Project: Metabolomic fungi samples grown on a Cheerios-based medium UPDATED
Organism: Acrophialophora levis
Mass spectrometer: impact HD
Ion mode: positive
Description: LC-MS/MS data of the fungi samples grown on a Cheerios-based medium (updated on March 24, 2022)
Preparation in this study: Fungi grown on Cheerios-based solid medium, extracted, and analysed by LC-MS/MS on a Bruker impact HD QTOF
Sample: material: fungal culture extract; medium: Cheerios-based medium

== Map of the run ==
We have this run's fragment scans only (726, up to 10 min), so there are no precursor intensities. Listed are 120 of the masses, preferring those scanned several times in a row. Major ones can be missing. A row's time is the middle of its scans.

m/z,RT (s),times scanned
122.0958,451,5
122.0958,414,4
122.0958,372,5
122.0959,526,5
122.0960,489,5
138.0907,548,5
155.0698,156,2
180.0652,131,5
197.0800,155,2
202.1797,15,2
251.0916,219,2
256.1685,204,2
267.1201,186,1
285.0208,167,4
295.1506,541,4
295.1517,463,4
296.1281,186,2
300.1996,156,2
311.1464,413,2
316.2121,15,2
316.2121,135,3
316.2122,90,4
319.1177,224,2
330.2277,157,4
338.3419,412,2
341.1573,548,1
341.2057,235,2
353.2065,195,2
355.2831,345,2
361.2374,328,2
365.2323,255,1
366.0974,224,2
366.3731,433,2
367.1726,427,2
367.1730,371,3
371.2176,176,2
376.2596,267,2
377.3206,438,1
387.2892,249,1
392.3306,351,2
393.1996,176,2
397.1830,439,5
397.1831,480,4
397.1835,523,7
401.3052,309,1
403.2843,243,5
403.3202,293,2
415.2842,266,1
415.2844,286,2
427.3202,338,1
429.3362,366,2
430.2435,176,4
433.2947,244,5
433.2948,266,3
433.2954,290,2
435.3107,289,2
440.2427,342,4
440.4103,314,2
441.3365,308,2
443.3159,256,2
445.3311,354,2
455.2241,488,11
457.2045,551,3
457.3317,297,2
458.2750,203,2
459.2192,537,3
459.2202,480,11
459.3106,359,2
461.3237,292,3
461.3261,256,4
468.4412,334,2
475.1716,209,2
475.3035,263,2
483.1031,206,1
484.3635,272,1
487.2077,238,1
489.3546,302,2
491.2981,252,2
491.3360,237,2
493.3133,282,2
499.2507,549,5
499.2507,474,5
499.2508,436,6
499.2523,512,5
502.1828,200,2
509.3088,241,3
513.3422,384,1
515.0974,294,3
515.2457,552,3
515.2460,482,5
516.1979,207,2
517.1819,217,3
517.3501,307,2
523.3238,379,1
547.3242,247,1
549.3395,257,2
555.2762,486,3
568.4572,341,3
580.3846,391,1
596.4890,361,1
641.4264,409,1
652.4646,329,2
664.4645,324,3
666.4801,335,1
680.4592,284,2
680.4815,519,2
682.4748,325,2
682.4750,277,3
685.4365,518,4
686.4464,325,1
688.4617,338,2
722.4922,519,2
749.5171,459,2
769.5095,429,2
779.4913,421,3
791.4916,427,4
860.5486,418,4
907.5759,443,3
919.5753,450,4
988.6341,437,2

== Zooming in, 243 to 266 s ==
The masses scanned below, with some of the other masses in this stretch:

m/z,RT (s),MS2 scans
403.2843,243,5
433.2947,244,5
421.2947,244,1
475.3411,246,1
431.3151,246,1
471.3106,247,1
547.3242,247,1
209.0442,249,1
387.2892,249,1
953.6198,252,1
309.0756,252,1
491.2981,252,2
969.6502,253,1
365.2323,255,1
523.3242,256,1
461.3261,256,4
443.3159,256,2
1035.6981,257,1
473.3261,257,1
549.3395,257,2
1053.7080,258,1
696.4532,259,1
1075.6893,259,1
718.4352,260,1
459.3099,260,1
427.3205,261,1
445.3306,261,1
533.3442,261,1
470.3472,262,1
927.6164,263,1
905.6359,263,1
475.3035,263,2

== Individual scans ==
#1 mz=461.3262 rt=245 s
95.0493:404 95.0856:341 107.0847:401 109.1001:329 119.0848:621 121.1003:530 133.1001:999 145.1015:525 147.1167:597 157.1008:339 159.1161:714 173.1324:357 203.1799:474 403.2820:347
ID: The ion is C28H45O5+.
Fragment ions: 95.0493 C6H7O+; 95.0856 C7H11+; 107.0847 C8H11+; 109.1001 C8H13+; 119.0848 C9H11+; 121.1003 C9H13+; 133.1001 C10H13+; 145.1015 C11H13+; 147.1167 C11H15+; 157.1008 C12H13+; 159.1161 C12H15+; 173.1324 C13H17+; 403.2820 C25H39O4+ (loss of C3H6O)

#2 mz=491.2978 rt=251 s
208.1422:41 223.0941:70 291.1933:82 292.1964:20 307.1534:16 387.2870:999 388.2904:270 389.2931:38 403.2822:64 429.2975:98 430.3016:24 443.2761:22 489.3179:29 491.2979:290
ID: Tentative composition C26H44NaO7+.
Fragment ions: 223.0941 C10H16NaO4+; 429.2975 C25H42NaO4+ (loss of CH2O3); 491.2979 C26H44NaO7+ precursor

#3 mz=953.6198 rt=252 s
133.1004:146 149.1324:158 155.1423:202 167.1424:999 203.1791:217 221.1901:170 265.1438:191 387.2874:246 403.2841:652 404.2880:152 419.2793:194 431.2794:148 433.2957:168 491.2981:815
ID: By mass alone: 167.1424 C11H19O+, 155.1423 C10H19O+, 149.1324 C11H17+, 133.1004 C10H13+.

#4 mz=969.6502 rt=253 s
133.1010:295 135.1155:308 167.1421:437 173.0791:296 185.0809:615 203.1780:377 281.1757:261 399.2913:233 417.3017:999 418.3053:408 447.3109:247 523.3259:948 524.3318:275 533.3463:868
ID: By mass alone: 133.1010 C10H13+.

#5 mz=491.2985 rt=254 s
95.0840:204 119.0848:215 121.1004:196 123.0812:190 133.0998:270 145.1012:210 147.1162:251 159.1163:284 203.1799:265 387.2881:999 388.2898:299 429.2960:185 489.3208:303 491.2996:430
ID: Tentative composition C26H44NaO7+. A better scan would help confirm this.
Fragment ions: 119.0848 C9H11+; 121.1004 C9H13+; 133.0998 C10H13+; 145.1012 C11H13+; 147.1162 C11H15+; 159.1163 C12H15+; 387.2881 C25H39O3+; 429.2960 C25H42NaO4+ (loss of CH2O3); 491.2996 C26H44NaO7+ precursor

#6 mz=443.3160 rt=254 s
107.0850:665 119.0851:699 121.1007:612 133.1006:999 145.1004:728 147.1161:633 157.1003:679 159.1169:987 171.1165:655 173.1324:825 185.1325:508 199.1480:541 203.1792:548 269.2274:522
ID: The ion is C28H43O4+.
Fragment ions: 107.0850 C8H11+; 119.0851 C9H11+; 121.1007 C9H13+; 133.1006 C10H13+; 145.1004 C11H13+; 147.1161 C11H15+; 157.1003 C12H13+; 159.1169 C12H15+; 171.1165 C13H15+; 173.1324 C13H17+; 185.1325 C14H17+; 199.1480 C15H19+; 203.1792 C15H23+

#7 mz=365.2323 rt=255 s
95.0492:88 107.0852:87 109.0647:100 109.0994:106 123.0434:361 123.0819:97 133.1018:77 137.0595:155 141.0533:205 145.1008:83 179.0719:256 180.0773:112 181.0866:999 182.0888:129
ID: C21H33O5+; most likely C21H32O5 as [M+H]+. No structure assigned.

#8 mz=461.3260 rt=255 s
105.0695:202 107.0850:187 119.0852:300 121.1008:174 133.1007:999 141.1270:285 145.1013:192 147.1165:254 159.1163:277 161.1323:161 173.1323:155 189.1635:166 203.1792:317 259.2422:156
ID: The ion is C28H45O5+.
Fragment ions: 105.0695 C8H9+; 107.0850 C8H11+; 119.0852 C9H11+; 121.1008 C9H13+; 133.1007 C10H13+; 141.1270 C9H17O+; 145.1013 C11H13+; 147.1165 C11H15+; 159.1163 C12H15+; 161.1323 C12H17+; 173.1323 C13H17+; 189.1635 C14H21+; 203.1792 C15H23+; 259.2422 C19H31+

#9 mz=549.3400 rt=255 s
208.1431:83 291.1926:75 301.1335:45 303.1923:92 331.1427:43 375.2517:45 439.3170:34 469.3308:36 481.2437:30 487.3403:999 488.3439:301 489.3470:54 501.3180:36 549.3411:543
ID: Tentative composition C29H50NaO8+.

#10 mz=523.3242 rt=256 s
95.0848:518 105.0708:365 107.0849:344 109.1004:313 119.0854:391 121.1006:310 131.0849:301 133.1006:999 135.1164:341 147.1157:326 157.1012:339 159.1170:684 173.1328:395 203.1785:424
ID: By mass alone: 159.1170 C12H15+, 157.1012 C12H13+, 147.1157 C11H15+, 135.1164 C10H15+, 133.1006 C10H13+, 131.0849 C10H11+, 121.1006 C9H13+, 119.0854 C9H11+, 109.1004 C8H13+, 107.0849 C8H11+, 95.0848 C7H11+. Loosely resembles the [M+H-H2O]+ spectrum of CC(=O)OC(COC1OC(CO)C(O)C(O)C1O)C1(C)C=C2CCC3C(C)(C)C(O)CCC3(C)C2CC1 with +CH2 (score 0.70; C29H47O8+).

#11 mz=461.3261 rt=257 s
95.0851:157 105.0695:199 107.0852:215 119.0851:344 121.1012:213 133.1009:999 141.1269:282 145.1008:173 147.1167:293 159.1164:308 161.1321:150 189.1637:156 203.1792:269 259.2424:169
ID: The ion is C28H45O5+.
Fragment ions: 95.0851 C7H11+; 105.0695 C8H9+; 107.0852 C8H11+; 119.0851 C9H11+; 121.1012 C9H13+; 133.1009 C10H13+; 141.1269 C9H17O+; 145.1008 C11H13+; 147.1167 C11H15+; 159.1164 C12H15+; 161.1321 C12H17+; 189.1637 C14H21+; 203.1792 C15H23+

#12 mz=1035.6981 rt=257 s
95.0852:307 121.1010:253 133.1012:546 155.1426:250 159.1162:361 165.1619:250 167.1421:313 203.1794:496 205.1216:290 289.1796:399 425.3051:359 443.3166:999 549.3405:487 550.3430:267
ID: Tentative composition C58H99O15+.
Fragment ions: 95.0852 C7H11+; 121.1010 C9H13+; 133.1012 C10H13+; 155.1426 C10H19O+; 159.1162 C12H15+; 167.1421 C11H19O+; 203.1794 C15H23+; 205.1216 C13H17O2+; 289.1796 C18H25O3+; 425.3051 C28H41O3+

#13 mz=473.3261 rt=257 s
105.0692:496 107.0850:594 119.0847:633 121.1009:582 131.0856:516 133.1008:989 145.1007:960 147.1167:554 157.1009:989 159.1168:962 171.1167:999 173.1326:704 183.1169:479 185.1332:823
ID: The ion is C29H45O5+.
Fragment ions: 105.0692 C8H9+; 107.0850 C8H11+; 119.0847 C9H11+; 121.1009 C9H13+; 131.0856 C10H11+; 133.1008 C10H13+; 145.1007 C11H13+; 147.1167 C11H15+; 157.1009 C12H13+; 159.1168 C12H15+; 171.1167 C13H15+; 173.1326 C13H17+; 183.1169 C14H15+

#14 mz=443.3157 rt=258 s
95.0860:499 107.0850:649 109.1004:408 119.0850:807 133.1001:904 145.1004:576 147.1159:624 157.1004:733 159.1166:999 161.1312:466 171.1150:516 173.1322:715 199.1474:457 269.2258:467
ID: The ion is C28H43O4+.
Fragment ions: 95.0860 C7H11+; 107.0850 C8H11+; 109.1004 C8H13+; 119.0850 C9H11+; 133.1001 C10H13+; 145.1004 C11H13+; 147.1159 C11H15+; 157.1004 C12H13+; 159.1166 C12H15+; 161.1312 C12H17+; 173.1322 C13H17+; 199.1474 C15H19+; 269.2258 C20H29+ (loss of C8H14O4)

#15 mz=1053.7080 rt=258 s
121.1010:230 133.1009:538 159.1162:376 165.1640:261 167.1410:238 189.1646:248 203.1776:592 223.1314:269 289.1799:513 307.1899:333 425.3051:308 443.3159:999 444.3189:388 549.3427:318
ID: Tentative composition C58H101O16+.
Fragment ions: 121.1010 C9H13+; 133.1009 C10H13+; 159.1162 C12H15+; 165.1640 C12H21+; 223.1314 C13H19O3+; 289.1799 C18H25O3+; 307.1899 C18H27O4+; 425.3051 C28H41O3+; 443.3159 C28H43O4+

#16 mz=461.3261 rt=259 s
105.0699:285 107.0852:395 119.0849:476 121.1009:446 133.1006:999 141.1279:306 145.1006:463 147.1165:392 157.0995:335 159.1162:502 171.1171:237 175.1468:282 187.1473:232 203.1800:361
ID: The ion is C28H45O5+.
Fragment ions: 105.0699 C8H9+; 107.0852 C8H11+; 119.0849 C9H11+; 121.1009 C9H13+; 133.1006 C10H13+; 145.1006 C11H13+; 147.1165 C11H15+; 159.1162 C12H15+; 171.1171 C13H15+; 175.1468 C13H19+; 187.1473 C14H19+

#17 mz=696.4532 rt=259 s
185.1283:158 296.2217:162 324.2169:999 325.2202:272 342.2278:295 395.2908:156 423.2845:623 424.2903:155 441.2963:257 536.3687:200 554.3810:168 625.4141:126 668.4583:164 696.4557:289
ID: The ion is C35H62N5O9+.
Fragment ions: 185.1283 C9H17N2O2+; 296.2217 C17H30NO3+; 395.2908 C22H39N2O4+; 423.2845 C23H39N2O5+; 536.3687 C29H50N3O6+ (loss of C6H12N2O3); 625.4141 C32H57N4O8+ (loss of C3H5NO); 668.4583 C34H62N5O8+ (loss of CO); 696.4557 C35H62N5O9+ precursor

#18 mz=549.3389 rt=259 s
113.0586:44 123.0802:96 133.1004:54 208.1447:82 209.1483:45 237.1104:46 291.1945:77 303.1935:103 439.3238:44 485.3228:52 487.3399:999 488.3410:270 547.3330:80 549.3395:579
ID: Tentative composition C29H50NaO8+. A better scan would help confirm this.
Fragment ions: 113.0586 C6H9O2+; 133.1004 C10H13+; 237.1104 C13H17O4+; 291.1945 C18H27O3+; 303.1935 C19H27O3+; 439.3238 C22H47O8+ (loss of C7H3Na); 485.3228 C28H46NaO5+ (loss of CH2O2 + H2O); 487.3399 C28H48NaO5+ (loss of CH2O3)

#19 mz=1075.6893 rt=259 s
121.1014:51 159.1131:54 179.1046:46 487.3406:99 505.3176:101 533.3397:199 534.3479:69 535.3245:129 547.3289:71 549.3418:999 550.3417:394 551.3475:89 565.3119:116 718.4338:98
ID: Tentative composition C58H100NaO16+. This ion alone may not settle the call. Much of the strong signal is not assigned to this ion.

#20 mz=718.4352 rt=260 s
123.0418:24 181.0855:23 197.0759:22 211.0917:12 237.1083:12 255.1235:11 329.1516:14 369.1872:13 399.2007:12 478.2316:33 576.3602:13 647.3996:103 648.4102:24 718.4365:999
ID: Tentative composition C35H61N5NaO9+. This ion alone may not settle the call.
Fragment ions: 181.0855 C10H13O3+; 197.0759 C5H13N2O6+; 211.0917 C6H15N2O6+; 255.1235 C14H15N4O+; 329.1516 C23H21O2+; 399.2007 C20H31O8+; 718.4365 C35H61N5NaO9+ precursor

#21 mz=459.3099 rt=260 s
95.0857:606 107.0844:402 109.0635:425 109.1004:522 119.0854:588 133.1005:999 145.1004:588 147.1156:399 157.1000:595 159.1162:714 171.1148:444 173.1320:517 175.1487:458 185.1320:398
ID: Level 3: related to the [M+H-H2O]+ ion of Alisol F 24-acetate, CC(=O)OC(C1CC(C)C2=C3CC(O)C4C5(C)CCC(=O)C(C)(C)C5CCC4(C)C3(C)CC2O1)C(C)(C)O, with -C4H6 (-54.0470 Da). (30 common, 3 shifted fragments) Ion formula C28H43O5+. Treat the relationship as a lead only.
Fragment ions: 95.0857 C7H11+; 107.0844 C8H11+; 109.0635 C7H9O+; 109.1004 C8H13+; 119.0854 C9H11+; 133.1005 C10H13+; 145.1004 C11H13+; 147.1156 C11H15+; 157.1000 C12H13+; 159.1162 C12H15+; 173.1320 C13H17+; 185.1320 C14H17+

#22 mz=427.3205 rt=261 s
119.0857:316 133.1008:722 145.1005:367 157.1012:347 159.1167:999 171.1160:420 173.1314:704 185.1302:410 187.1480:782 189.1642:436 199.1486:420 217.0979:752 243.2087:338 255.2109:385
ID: The ion is C28H43O3+.
Fragment ions: 119.0857 C9H11+; 133.1008 C10H13+; 145.1005 C11H13+; 157.1012 C12H13+; 159.1167 C12H15+; 171.1160 C13H15+; 173.1314 C13H17+; 187.1480 C14H19+; 255.2109 C19H27+ (loss of C9H16O3)

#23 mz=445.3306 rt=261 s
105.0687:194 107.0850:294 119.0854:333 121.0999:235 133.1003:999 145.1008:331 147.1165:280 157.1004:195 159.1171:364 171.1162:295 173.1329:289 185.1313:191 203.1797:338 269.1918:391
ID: The ion is C28H45O4+.
Candidates for C28H44O4 [M+H]+, with the chance of each: 0.28 1alpha,24,25-Trihydroxyvitamin D2, C=C1C(=CC=C2CCCC3(C)C2CCC3C(C)C=CC(C)(O)C(C)(C)O)CC(O)CC1O; 0.08 C=C1C(=CC=C2CCCC3(C)C2CCC3C(C)C=CC(CO)C(C)(C)O)CC(O)CC1O; 0.08 C=C1CCC(O)(O)CC1=CC=C1CCCC2(C)C1CCC2C(C)C=CC(C)(O)C(C)(C)O; 0.06 C=C1CCC(O)CC1=CC=C1CCCC2(C)C1CCC2C(C)C=CC(O)(CO)C(C)(C)O; 0.05 C=C1CCC(O)CC1=CC=C1CCCC2(C)C1CCC2C(C)C=CC(C)(O)C(C)(O)CO; 0.45 other
Fragment ions: 105.0687 C8H9+; 107.0850 C8H11+; 119.0854 C9H11+; 121.0999 C9H13+; 133.1003 C10H13+; 145.1008 C11H13+; 147.1165 C11H15+; 157.1004 C12H13+; 159.1171 C12H15+; 171.1162 C13H15+; 173.1329 C13H17+; 185.1313 C14H17+; 203.1797 C15H23+

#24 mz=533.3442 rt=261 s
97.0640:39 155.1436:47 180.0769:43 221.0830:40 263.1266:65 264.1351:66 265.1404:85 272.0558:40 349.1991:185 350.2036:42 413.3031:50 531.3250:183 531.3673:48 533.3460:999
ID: Candidate ion formulas, none certain: C29H50NaO7+, score 0.13.

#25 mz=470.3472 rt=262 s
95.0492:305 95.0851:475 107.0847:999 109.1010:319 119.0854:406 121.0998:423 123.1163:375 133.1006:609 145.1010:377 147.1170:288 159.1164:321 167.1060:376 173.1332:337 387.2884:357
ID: Tentative composition C26H48NO6+.
Fragment ions: 95.0492 C6H7O+; 95.0851 C7H11+; 107.0847 C8H11+; 109.1010 C8H13+; 119.0854 C9H11+; 121.0998 C9H13+; 123.1163 C9H15+; 133.1006 C10H13+; 145.1010 C11H13+; 147.1170 C11H15+; 159.1164 C12H15+; 167.1060 C10H15O2+; 387.2884 C25H39O3+

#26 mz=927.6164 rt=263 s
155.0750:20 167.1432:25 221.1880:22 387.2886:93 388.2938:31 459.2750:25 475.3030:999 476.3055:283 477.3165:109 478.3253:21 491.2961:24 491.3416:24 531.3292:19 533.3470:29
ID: Tentative composition C52H88NaO12+.
Fragment ions: 387.2886 C25H39O3+; 477.3165 C26H46NaO6+

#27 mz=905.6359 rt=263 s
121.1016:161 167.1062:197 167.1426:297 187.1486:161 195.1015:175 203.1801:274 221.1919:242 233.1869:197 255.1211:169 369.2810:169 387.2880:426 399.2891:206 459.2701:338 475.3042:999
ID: Tentative composition C52H89O12+. This ion alone may not settle the call.
Fragment ions: 121.1016 C9H13+; 167.1062 C10H15O2+; 167.1426 C11H19O+; 195.1015 C11H15O3+; 255.1211 C13H19O5+; 387.2880 C25H39O3+; 399.2891 C26H39O3+; 475.3042 C28H43O6+

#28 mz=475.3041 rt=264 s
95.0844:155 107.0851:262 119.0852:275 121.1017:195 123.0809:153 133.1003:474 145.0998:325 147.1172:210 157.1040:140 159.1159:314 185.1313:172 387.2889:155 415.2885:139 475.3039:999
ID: Tentative composition C28H43O6+.
Candidates for C28H42O6 [M+H]+, with the chance of each: 0.25 Ambruticin, CCC1OC(C(C)=CC(C)C=CC2C(C)C2C=CC2OC(CC(=O)O)CC(O)C2O)CC=C1C; 0.75 other
Fragment ions: 95.0844 C7H11+; 107.0851 C8H11+; 119.0852 C9H11+; 121.1017 C9H13+; 133.1003 C10H13+; 145.0998 C11H13+; 147.1172 C11H15+; 159.1159 C12H15+; 185.1313 C14H17+; 387.2889 C25H39O3+ (loss of C3H4O3); 475.3039 C28H43O6+ precursor

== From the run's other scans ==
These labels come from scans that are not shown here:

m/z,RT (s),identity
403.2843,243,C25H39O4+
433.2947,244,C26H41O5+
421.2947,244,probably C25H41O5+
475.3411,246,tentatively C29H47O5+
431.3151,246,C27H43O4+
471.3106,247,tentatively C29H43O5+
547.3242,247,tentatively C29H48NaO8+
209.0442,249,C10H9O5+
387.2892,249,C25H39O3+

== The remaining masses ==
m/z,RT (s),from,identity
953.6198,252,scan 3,unlabelled
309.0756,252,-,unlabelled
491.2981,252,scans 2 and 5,tentatively C26H44NaO7+
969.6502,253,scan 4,unlabelled
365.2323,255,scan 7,probably C21H32O5 [M+H]+
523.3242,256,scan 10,unlabelled
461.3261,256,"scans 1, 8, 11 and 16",C28H45O5+
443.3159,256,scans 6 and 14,C28H43O4+
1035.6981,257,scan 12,tentatively C58H99O15+
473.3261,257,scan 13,C29H45O5+
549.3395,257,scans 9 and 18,tentatively C29H50NaO8+
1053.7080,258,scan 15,tentatively C58H101O16+
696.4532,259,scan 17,C35H62N5O9+
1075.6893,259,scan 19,tentatively C58H100NaO16+ (the spectrum may be mixed)
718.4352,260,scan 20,tentatively C35H61N5NaO9+
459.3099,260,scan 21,C28H43O5+
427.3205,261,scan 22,C28H43O3+
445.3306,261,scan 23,C28H45O4+
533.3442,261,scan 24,unlabelled
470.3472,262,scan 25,tentatively C26H48NO6+
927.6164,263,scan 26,tentatively C52H88NaO12+
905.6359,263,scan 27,tentatively C52H89O12+
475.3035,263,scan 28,tentatively C28H43O6+